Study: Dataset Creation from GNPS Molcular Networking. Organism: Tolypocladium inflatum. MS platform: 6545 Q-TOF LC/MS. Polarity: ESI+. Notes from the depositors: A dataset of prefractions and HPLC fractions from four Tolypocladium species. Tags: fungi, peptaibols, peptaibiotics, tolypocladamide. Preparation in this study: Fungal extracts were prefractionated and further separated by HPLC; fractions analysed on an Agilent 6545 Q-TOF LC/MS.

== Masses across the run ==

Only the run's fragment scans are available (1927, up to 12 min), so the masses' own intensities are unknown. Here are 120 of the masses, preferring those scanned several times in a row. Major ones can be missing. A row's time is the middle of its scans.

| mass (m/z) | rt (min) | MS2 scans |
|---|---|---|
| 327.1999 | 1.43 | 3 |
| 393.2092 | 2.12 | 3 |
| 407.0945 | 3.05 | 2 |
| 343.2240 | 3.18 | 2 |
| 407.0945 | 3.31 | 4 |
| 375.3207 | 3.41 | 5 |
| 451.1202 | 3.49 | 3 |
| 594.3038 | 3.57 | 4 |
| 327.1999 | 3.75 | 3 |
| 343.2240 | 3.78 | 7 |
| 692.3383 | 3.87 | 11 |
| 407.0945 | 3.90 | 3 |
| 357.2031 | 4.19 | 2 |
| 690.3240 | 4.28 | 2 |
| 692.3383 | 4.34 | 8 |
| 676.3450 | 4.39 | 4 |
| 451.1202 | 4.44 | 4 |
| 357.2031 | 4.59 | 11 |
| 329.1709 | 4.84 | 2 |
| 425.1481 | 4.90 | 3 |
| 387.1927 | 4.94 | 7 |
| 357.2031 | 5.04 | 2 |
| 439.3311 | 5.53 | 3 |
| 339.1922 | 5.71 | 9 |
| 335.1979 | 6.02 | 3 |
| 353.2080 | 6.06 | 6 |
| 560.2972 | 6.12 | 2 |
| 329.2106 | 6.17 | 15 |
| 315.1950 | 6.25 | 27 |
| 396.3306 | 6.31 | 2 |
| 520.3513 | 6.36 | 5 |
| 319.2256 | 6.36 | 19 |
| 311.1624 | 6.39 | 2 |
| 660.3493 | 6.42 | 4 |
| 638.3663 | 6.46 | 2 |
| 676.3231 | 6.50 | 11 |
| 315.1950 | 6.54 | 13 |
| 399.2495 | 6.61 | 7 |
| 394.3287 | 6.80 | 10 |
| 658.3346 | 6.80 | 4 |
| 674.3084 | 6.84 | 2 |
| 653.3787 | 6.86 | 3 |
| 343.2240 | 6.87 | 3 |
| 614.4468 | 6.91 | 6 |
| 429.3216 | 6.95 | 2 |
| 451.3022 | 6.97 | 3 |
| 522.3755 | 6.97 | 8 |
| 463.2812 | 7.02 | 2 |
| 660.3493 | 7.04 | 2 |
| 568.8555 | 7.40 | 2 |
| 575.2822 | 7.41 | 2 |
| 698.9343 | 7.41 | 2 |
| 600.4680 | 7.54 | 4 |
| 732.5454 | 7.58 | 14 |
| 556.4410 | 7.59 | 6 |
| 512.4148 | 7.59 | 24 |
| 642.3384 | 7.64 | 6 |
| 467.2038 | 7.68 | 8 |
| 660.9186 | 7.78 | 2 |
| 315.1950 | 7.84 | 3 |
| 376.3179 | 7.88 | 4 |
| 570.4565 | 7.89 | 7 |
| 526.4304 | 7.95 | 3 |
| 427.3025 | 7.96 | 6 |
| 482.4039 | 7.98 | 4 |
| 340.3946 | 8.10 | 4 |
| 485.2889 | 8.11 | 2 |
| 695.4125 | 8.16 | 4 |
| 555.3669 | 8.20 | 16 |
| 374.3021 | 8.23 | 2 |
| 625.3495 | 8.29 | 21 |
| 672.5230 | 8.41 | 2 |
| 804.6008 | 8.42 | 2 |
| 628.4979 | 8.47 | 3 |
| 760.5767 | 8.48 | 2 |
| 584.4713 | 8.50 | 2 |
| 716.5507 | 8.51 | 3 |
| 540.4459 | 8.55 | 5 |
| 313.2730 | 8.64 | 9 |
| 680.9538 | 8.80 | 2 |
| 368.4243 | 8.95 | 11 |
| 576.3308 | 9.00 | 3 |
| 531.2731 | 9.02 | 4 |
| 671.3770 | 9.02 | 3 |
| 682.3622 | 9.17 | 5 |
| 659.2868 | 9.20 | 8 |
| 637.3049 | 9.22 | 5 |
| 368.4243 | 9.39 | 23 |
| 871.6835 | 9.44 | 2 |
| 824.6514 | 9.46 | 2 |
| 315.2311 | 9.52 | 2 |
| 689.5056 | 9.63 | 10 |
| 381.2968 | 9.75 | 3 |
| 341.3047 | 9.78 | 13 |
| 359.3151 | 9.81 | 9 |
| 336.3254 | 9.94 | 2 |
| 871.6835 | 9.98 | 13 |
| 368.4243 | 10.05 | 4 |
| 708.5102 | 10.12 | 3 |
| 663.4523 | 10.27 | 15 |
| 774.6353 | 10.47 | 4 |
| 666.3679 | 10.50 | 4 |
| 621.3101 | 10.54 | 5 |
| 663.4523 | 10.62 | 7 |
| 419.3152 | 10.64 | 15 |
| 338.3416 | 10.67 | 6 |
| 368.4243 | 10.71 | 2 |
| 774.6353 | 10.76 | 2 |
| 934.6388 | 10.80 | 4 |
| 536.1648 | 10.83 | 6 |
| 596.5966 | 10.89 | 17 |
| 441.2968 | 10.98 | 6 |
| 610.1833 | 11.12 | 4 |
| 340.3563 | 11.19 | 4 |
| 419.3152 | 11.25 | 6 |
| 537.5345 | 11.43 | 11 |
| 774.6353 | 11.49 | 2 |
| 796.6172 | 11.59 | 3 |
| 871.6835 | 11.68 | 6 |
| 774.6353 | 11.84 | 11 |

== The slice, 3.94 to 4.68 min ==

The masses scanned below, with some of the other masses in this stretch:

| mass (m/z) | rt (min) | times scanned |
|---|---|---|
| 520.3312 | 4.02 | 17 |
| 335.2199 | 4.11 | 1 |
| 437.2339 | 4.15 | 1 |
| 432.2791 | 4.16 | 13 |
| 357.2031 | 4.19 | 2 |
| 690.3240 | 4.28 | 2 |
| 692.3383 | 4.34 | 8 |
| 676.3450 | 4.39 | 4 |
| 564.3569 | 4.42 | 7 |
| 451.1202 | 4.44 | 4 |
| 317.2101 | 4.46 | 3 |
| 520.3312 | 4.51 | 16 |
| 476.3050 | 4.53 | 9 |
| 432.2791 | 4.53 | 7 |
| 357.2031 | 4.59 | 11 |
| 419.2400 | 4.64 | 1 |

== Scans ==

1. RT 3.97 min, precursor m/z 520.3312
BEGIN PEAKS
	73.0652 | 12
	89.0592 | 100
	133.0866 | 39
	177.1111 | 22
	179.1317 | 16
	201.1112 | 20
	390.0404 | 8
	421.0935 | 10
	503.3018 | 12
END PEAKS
undecaethylene glycol, OCCOCCOCCOCCOCCOCCOCCOCCOCCOCCOCCO; C22H46O12, [M+NH4]+. No standard was run. (p = 0.92). Likely class: Organooxygen compounds.
Candidates for C22H46O12 [M+NH4]+, with the chance of each: 92% undecaethylene glycol, OCCOCCOCCOCCOCCOCCOCCOCCOCCOCCOCCO; 8% none of these
Fragment ions: 73.0652 C4H9O+; 89.0592 C4H9O2+; 133.0866 C6H13O3+; 177.1111 C8H17O4+; 201.1112 C10H17O4+

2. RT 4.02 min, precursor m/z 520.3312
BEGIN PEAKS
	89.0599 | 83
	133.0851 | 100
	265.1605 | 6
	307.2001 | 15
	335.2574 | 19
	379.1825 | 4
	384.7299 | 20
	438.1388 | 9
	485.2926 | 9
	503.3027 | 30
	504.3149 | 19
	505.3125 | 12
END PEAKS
undecaethylene glycol, OCCOCCOCCOCCOCCOCCOCCOCCOCCOCCOCCO; C22H46O12, [M+NH4]+. No standard was run. (p = 0.90). Likely class: Organooxygen compounds.
Candidates for C22H46O12 [M+NH4]+, with the chance of each: 90% undecaethylene glycol, OCCOCCOCCOCCOCCOCCOCCOCCOCCOCCOCCO; 10% none of these
Fragment ions: 89.0599 C4H9O2+; 133.0851 C6H13O3+; 485.2926 C22H45O11+ (loss of H2O + NH3); 503.3027 C22H47O12+ (loss of NH3)

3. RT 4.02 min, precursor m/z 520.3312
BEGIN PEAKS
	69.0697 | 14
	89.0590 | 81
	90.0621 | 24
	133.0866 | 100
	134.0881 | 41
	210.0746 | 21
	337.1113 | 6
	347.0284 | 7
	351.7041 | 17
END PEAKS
Composition C22H50NO12+; not identified further. (p = 1.00). Likely class: Organooxygen compounds.
Fragment ions: 69.0697 C5H9+; 89.0590 C4H9O2+; 133.0866 C6H13O3+; 210.0746 C10H12NO4+

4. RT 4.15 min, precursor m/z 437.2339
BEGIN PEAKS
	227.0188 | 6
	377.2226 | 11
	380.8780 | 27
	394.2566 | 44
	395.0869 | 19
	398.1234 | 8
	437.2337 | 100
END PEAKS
Best ion formula, uncertain: C18H38NaO10+. This ion alone may not settle the call.

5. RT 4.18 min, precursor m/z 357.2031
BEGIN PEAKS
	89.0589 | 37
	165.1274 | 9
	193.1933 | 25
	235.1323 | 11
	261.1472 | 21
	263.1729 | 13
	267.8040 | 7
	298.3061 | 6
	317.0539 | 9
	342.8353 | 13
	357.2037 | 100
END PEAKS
Composition C20H30NaO4+; not identified further. This ion alone may not settle the call. (p = 0.94).
Fragment ions: 165.1274 C11H17O+ (loss of C9H13NaO3); 235.1323 C14H19O3+ (loss of C6H11NaO); 357.2037 C20H30NaO4+ precursor

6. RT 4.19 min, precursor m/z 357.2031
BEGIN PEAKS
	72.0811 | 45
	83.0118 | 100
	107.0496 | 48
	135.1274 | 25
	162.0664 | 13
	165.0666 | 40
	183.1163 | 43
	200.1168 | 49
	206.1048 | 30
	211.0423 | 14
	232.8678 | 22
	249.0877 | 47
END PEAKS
Composition C20H30NaO4+; not identified further. This ion alone may not settle the call. (p = 0.93).
Fragment ions: 83.0118 C4H3O2+; 107.0496 C7H7O+; 162.0664 C10H10O2+•; 183.1163 C14H15+; 200.1168 C12H17NaO+•

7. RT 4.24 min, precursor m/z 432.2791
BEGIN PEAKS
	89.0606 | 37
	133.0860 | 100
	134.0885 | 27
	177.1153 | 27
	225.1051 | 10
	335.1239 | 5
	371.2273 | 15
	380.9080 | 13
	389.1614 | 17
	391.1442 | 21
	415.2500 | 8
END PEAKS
Composition C18H42NO10+; not identified further. (p = 0.91). Likely class: Organooxygen compounds.
Fragment ions: 89.0606 C4H9O2+; 133.0860 C6H13O3+; 177.1153 C11H15NO+•; 371.2273 C16H35O9+ (loss of C2H7NO)

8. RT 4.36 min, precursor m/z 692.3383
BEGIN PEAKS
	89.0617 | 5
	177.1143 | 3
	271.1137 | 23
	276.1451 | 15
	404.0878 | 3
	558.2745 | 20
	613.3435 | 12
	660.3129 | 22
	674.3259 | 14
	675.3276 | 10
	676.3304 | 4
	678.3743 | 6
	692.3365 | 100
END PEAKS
Formula C40H47F2NO7 ([M+H]+), rings plus double bonds: 17. No structure assigned.
Fragment ions: 276.1451 C12H22NO6+; 404.0878 C23H16O7+•; 660.3129 C39H44F2NO6+ (loss of CH4O); 674.3259 C40H46F2NO6+ (loss of H2O); 692.3365 C40H48F2NO7+ precursor

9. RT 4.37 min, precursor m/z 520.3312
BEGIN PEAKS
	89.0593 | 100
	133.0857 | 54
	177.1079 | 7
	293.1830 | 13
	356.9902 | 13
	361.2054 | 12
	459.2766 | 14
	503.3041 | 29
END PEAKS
undecaethylene glycol, OCCOCCOCCOCCOCCOCCOCCOCCOCCOCCOCCO; C22H46O12, [M+NH4]+. No standard was run. (p = 0.92). Likely class: Organooxygen compounds.
Candidates for C22H46O12 [M+NH4]+, with the chance of each: 92% undecaethylene glycol, OCCOCCOCCOCCOCCOCCOCCOCCOCCOCCOCCO; 8% none of these
Fragment ions: 89.0593 C4H9O2+; 133.0857 C6H13O3+; 459.2766 C20H43O11+ (loss of C2H7NO); 503.3041 C22H47O12+ (loss of NH3)

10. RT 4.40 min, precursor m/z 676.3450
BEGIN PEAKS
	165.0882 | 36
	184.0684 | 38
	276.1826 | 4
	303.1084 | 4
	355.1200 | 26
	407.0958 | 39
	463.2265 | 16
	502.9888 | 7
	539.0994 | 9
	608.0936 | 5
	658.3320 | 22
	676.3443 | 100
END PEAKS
Level 4: C38H44F3N5O3 | [M+H]+.
Fragment ions: 165.0882 C8H12F3+; 303.1084 C17H14F3N2+; 407.0958 C21H13F2N4O3+; 658.3320 C38H43F3N5O2+ (loss of H2O); 676.3443 C38H45F3N5O3+ precursor

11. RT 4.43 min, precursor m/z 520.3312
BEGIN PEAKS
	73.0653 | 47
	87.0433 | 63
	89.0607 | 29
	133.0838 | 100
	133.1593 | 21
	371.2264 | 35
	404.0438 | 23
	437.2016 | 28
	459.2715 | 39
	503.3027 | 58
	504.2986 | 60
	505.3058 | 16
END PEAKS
Best ion formula, uncertain: C22H50NO12+. (p = 0.87). Likely class: Organooxygen compounds.
Fragment ions: 73.0653 C4H9O+; 87.0433 C4H7O2+; 371.2264 C16H35O9+ (loss of C6H15NO3); 503.3027 C22H47O12+ (loss of NH3); 504.2986 C21H46NO12+ (loss of CH4)

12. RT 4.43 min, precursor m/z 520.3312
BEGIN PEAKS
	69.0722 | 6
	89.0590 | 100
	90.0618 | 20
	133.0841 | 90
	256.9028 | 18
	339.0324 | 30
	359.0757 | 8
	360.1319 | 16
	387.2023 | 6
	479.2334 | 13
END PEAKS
[M+NH4]+ of C22H46O12, probably undecaethylene glycol, OCCOCCOCCOCCOCCOCCOCCOCCOCCOCCOCCO. Some main peaks are unassigned, so the spectrum may be mixed.

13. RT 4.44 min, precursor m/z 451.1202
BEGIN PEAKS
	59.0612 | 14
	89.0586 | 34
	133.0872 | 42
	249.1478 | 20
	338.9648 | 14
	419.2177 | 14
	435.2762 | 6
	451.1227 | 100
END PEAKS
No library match. Formula: undetermined. Low-mass fragments fit 89.0586 C4H9O2+, 59.0612 C2H7N2+.

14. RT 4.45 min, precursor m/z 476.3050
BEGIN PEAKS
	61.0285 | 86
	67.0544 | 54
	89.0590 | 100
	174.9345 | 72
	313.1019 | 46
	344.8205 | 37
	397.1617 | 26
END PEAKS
[M+NH4]+ of C20H42O11, probably decaethylene glycol, OCCOCCOCCOCCOCCOCCOCCOCCOCCOCCO. (p = 0.75).
Candidates for C20H42O11 [M+NH4]+, with the chance of each: 75% decaethylene glycol, OCCOCCOCCOCCOCCOCCOCCOCCOCCOCCO; 25% none of these
Fragment ions: 61.0285 C2H5O2+; 67.0544 C5H7+; 89.0590 C4H9O2+

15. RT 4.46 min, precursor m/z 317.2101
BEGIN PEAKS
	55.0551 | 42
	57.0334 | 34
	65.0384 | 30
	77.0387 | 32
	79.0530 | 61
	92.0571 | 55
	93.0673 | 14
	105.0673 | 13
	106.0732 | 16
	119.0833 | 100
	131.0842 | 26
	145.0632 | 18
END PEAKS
Composition C20H29O3+; not identified further.

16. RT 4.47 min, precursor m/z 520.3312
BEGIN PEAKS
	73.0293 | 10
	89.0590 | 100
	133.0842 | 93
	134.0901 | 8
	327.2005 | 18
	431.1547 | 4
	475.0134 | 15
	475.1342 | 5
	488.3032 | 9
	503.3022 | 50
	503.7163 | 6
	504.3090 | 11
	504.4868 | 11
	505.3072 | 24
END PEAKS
Best ion formula, uncertain: C22H50NO12+. A better scan would help confirm this.

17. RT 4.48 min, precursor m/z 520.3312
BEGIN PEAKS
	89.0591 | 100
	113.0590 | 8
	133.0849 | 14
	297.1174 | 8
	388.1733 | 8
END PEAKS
[M+NH4]+ of C22H46O12, probably undecaethylene glycol, OCCOCCOCCOCCOCCOCCOCCOCCOCCOCCOCCO. (p = 0.83).
Candidates for C22H46O12 [M+NH4]+, with the chance of each: 83% undecaethylene glycol, OCCOCCOCCOCCOCCOCCOCCOCCOCCOCCOCCO; 17% none of these
Fragment ions: 89.0591 C4H9O2+; 113.0590 C6H9O2+; 133.0849 C6H13O3+

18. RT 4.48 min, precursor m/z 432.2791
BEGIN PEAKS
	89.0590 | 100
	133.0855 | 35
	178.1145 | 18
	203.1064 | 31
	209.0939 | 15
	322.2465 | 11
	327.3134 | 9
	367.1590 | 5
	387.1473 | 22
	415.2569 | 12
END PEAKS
[M+NH4]+ of C18H38O10, probably Nonaethylene glycol, OCCOCCOCCOCCOCCOCCOCCOCCOCCO. (p = 0.71). Likely class: Organooxygen compounds. A better scan would help confirm this.
Candidates for C18H38O10 [M+NH4]+, with the chance of each: 71% Nonaethylene glycol, OCCOCCOCCOCCOCCOCCOCCOCCOCCO; 29% none of these
Fragment ions: 89.0590 C4H9O2+; 133.0855 C6H13O3+; 203.1064 C13H15O2+

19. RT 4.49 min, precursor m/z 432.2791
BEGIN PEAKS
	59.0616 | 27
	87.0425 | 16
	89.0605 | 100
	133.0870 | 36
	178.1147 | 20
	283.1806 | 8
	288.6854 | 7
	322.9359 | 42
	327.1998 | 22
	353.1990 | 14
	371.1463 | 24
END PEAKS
Composition C18H42NO10+; not identified further. A better scan would help confirm this.

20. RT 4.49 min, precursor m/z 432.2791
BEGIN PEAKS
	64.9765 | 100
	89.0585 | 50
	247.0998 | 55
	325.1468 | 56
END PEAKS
Best ion formula, uncertain: C18H42NO10+. A better scan would help confirm this. Some main peaks are unassigned, so the spectrum may be mixed.

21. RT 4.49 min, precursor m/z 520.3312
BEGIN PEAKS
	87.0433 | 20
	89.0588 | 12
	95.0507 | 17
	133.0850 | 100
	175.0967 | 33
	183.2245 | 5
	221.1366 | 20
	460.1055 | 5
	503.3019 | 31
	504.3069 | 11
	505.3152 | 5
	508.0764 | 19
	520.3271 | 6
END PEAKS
[M+NH4]+ of C22H46O12, probably undecaethylene glycol, OCCOCCOCCOCCOCCOCCOCCOCCOCCOCCOCCO. (p = 0.87).
Candidates for C22H46O12 [M+NH4]+, with the chance of each: 87% undecaethylene glycol, OCCOCCOCCOCCOCCOCCOCCOCCOCCOCCOCCO; 4% CCOC(O)COCCOCCOCCOCCOCCOCCOCCOCCOCCO; 9% none of these
Fragment ions: 87.0433 C4H7O2+; 89.0588 C4H9O2+; 133.0850 C6H13O3+; 175.0967 C8H15O4+; 221.1366 C10H21O5+; 520.3271 C22H50NO12+ precursor

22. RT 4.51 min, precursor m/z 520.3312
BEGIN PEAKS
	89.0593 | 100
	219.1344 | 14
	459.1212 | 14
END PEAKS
Tentatively undecaethylene glycol, OCCOCCOCCOCCOCCOCCOCCOCCOCCOCCOCCO (C22H46O12, [M+NH4]+). (p = 0.65).
Candidates for C22H46O12 [M+NH4]+, with the chance of each: 65% undecaethylene glycol, OCCOCCOCCOCCOCCOCCOCCOCCOCCOCCOCCO; 35% none of these
Fragment ions: 89.0593 C4H9O2+

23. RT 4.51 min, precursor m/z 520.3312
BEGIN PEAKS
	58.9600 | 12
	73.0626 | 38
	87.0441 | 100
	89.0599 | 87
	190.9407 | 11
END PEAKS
[M+NH4]+ of C22H46O12, probably undecaethylene glycol, OCCOCCOCCOCCOCCOCCOCCOCCOCCOCCOCCO. (p = 0.83). Likely class: Organooxygen compounds.
Candidates for C22H46O12 [M+NH4]+, with the chance of each: 83% undecaethylene glycol, OCCOCCOCCOCCOCCOCCOCCOCCOCCOCCOCCO; 17% none of these
Fragment ions: 87.0441 C4H7O2+; 89.0599 C4H9O2+

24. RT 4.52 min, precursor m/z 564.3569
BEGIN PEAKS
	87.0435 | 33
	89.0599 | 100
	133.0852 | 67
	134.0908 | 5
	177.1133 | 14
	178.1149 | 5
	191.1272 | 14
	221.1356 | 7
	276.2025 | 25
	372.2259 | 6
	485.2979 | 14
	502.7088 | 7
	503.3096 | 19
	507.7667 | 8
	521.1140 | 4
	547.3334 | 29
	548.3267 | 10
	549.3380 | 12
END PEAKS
dodecaethylene glycol, OCCOCCOCCOCCOCCOCCOCCOCCOCCOCCOCCOCCO; C24H50O13, [M+NH4]+. No standard was run. (p = 0.92). Likely class: Organooxygen compounds.
Candidates for C24H50O13 [M+NH4]+, with the chance of each: 92% dodecaethylene glycol, OCCOCCOCCOCCOCCOCCOCCOCCOCCOCCOCCOCCO; 8% none of these
Fragment ions: 87.0435 C4H7O2+; 89.0599 C4H9O2+; 133.0852 C6H13O3+; 191.1272 C9H19O4+; 485.2979 C22H45O11+; 547.3334 C24H51O13+ (loss of NH3); 548.3267 C23H50NO13+ (loss of CH4)

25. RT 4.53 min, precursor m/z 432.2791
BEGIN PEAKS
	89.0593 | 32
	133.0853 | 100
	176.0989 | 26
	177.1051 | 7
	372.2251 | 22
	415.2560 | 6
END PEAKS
[M+NH4]+ of C18H38O10; probably Nonaethylene glycol, OCCOCCOCCOCCOCCOCCOCCOCCOCCO or a near isomer. (p = 0.86). Likely class: Organooxygen compounds.
Candidates for C18H38O10 [M+NH4]+, with the chance of each: 37% Nonaethylene glycol, OCCOCCOCCOCCOCCOCCOCCOCCOCCO; 63% none of these
Fragment ions: 89.0593 C4H9O2+; 133.0853 C6H13O3+

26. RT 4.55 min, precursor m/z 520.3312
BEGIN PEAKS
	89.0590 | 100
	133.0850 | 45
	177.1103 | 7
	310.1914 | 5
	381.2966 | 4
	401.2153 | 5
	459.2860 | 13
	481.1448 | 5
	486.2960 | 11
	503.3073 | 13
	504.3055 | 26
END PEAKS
[M+NH4]+ of C22H46O12, probably undecaethylene glycol, OCCOCCOCCOCCOCCOCCOCCOCCOCCOCCOCCO. A better scan would help confirm this. (p = 0.81).
Candidates for C22H46O12 [M+NH4]+, with the chance of each: 81% undecaethylene glycol, OCCOCCOCCOCCOCCOCCOCCOCCOCCOCCOCCO; 3% CCOC(O)COCCOCCOCCOCCOCCOCCOCCOCCOCCO; 16% none of these
Fragment ions: 89.0590 C4H9O2+; 133.0850 C6H13O3+; 503.3073 C22H47O12+ (loss of NH3)

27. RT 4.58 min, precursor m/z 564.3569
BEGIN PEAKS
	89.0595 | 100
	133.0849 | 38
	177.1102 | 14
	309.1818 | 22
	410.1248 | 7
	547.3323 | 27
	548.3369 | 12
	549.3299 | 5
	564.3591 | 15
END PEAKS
dodecaethylene glycol, OCCOCCOCCOCCOCCOCCOCCOCCOCCOCCOCCOCCO; C24H50O13, [M+NH4]+. No standard was run. (p = 0.93). Likely class: Organooxygen compounds.
Candidates for C24H50O13 [M+NH4]+, with the chance of each: 93% dodecaethylene glycol, OCCOCCOCCOCCOCCOCCOCCOCCOCCOCCOCCOCCO; 7% none of these
Fragment ions: 89.0595 C4H9O2+; 133.0849 C6H13O3+; 547.3323 C24H51O13+ (loss of NH3); 564.3591 C24H54NO13+ precursor

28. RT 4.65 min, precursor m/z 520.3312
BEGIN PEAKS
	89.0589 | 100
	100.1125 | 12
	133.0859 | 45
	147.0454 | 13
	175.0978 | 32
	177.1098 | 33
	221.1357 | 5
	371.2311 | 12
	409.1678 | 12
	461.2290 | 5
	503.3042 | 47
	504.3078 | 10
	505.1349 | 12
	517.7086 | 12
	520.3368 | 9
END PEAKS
Composition C22H50NO12+; not identified further. (p = 1.00). Likely class: Organooxygen compounds.
Fragment ions: 89.0589 C4H9O2+; 133.0859 C6H13O3+; 175.0978 C11H13NO+•; 371.2311 C19H33NO6+•; 503.3042 C22H47O12+ (loss of NH3); 520.3368 C22H50NO12+ precursor

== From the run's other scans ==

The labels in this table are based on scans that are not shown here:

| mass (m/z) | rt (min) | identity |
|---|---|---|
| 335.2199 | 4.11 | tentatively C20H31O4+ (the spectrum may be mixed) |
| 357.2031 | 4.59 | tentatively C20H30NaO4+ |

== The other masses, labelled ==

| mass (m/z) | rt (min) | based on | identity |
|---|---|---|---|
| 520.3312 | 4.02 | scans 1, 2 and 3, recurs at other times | undecaethylene glycol, C22H46O12 [M+NH4]+, usually a lab contaminant (perhaps background, or a peak's tail) |
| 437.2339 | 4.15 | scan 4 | tentatively C18H38NaO10+ |
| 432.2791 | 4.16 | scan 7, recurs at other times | C18H42NO10+ (perhaps background, or a peak's tail) |
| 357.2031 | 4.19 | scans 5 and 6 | probably C20H30NaO4+ |
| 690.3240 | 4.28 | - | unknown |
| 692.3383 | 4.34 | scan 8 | probably C40H47F2NO7 [M+H]+ |
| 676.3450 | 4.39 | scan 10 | probably C38H44F3N5O3 [M+H]+ |
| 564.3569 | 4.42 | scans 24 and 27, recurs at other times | dodecaethylene glycol, C24H50O13 [M+NH4]+, usually a lab contaminant (perhaps background, or a peak's tail) |
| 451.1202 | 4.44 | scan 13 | unknown |
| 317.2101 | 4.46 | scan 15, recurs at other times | probably C20H29O3+ (perhaps background, or a peak's tail) |
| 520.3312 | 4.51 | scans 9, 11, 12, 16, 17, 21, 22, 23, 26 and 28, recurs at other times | undecaethylene glycol, C22H46O12 [M+NH4]+, usually a lab contaminant (perhaps background, or a peak's tail) |
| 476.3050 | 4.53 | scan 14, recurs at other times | likely decaethylene glycol, C20H42O11 [M+NH4]+, usually a lab contaminant (perhaps background, or a peak's tail) |
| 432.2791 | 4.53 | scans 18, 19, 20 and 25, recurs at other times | likely Nonaethylene glycol, C18H38O10 [M+NH4]+, usually a lab contaminant (perhaps background, or a peak's tail) |
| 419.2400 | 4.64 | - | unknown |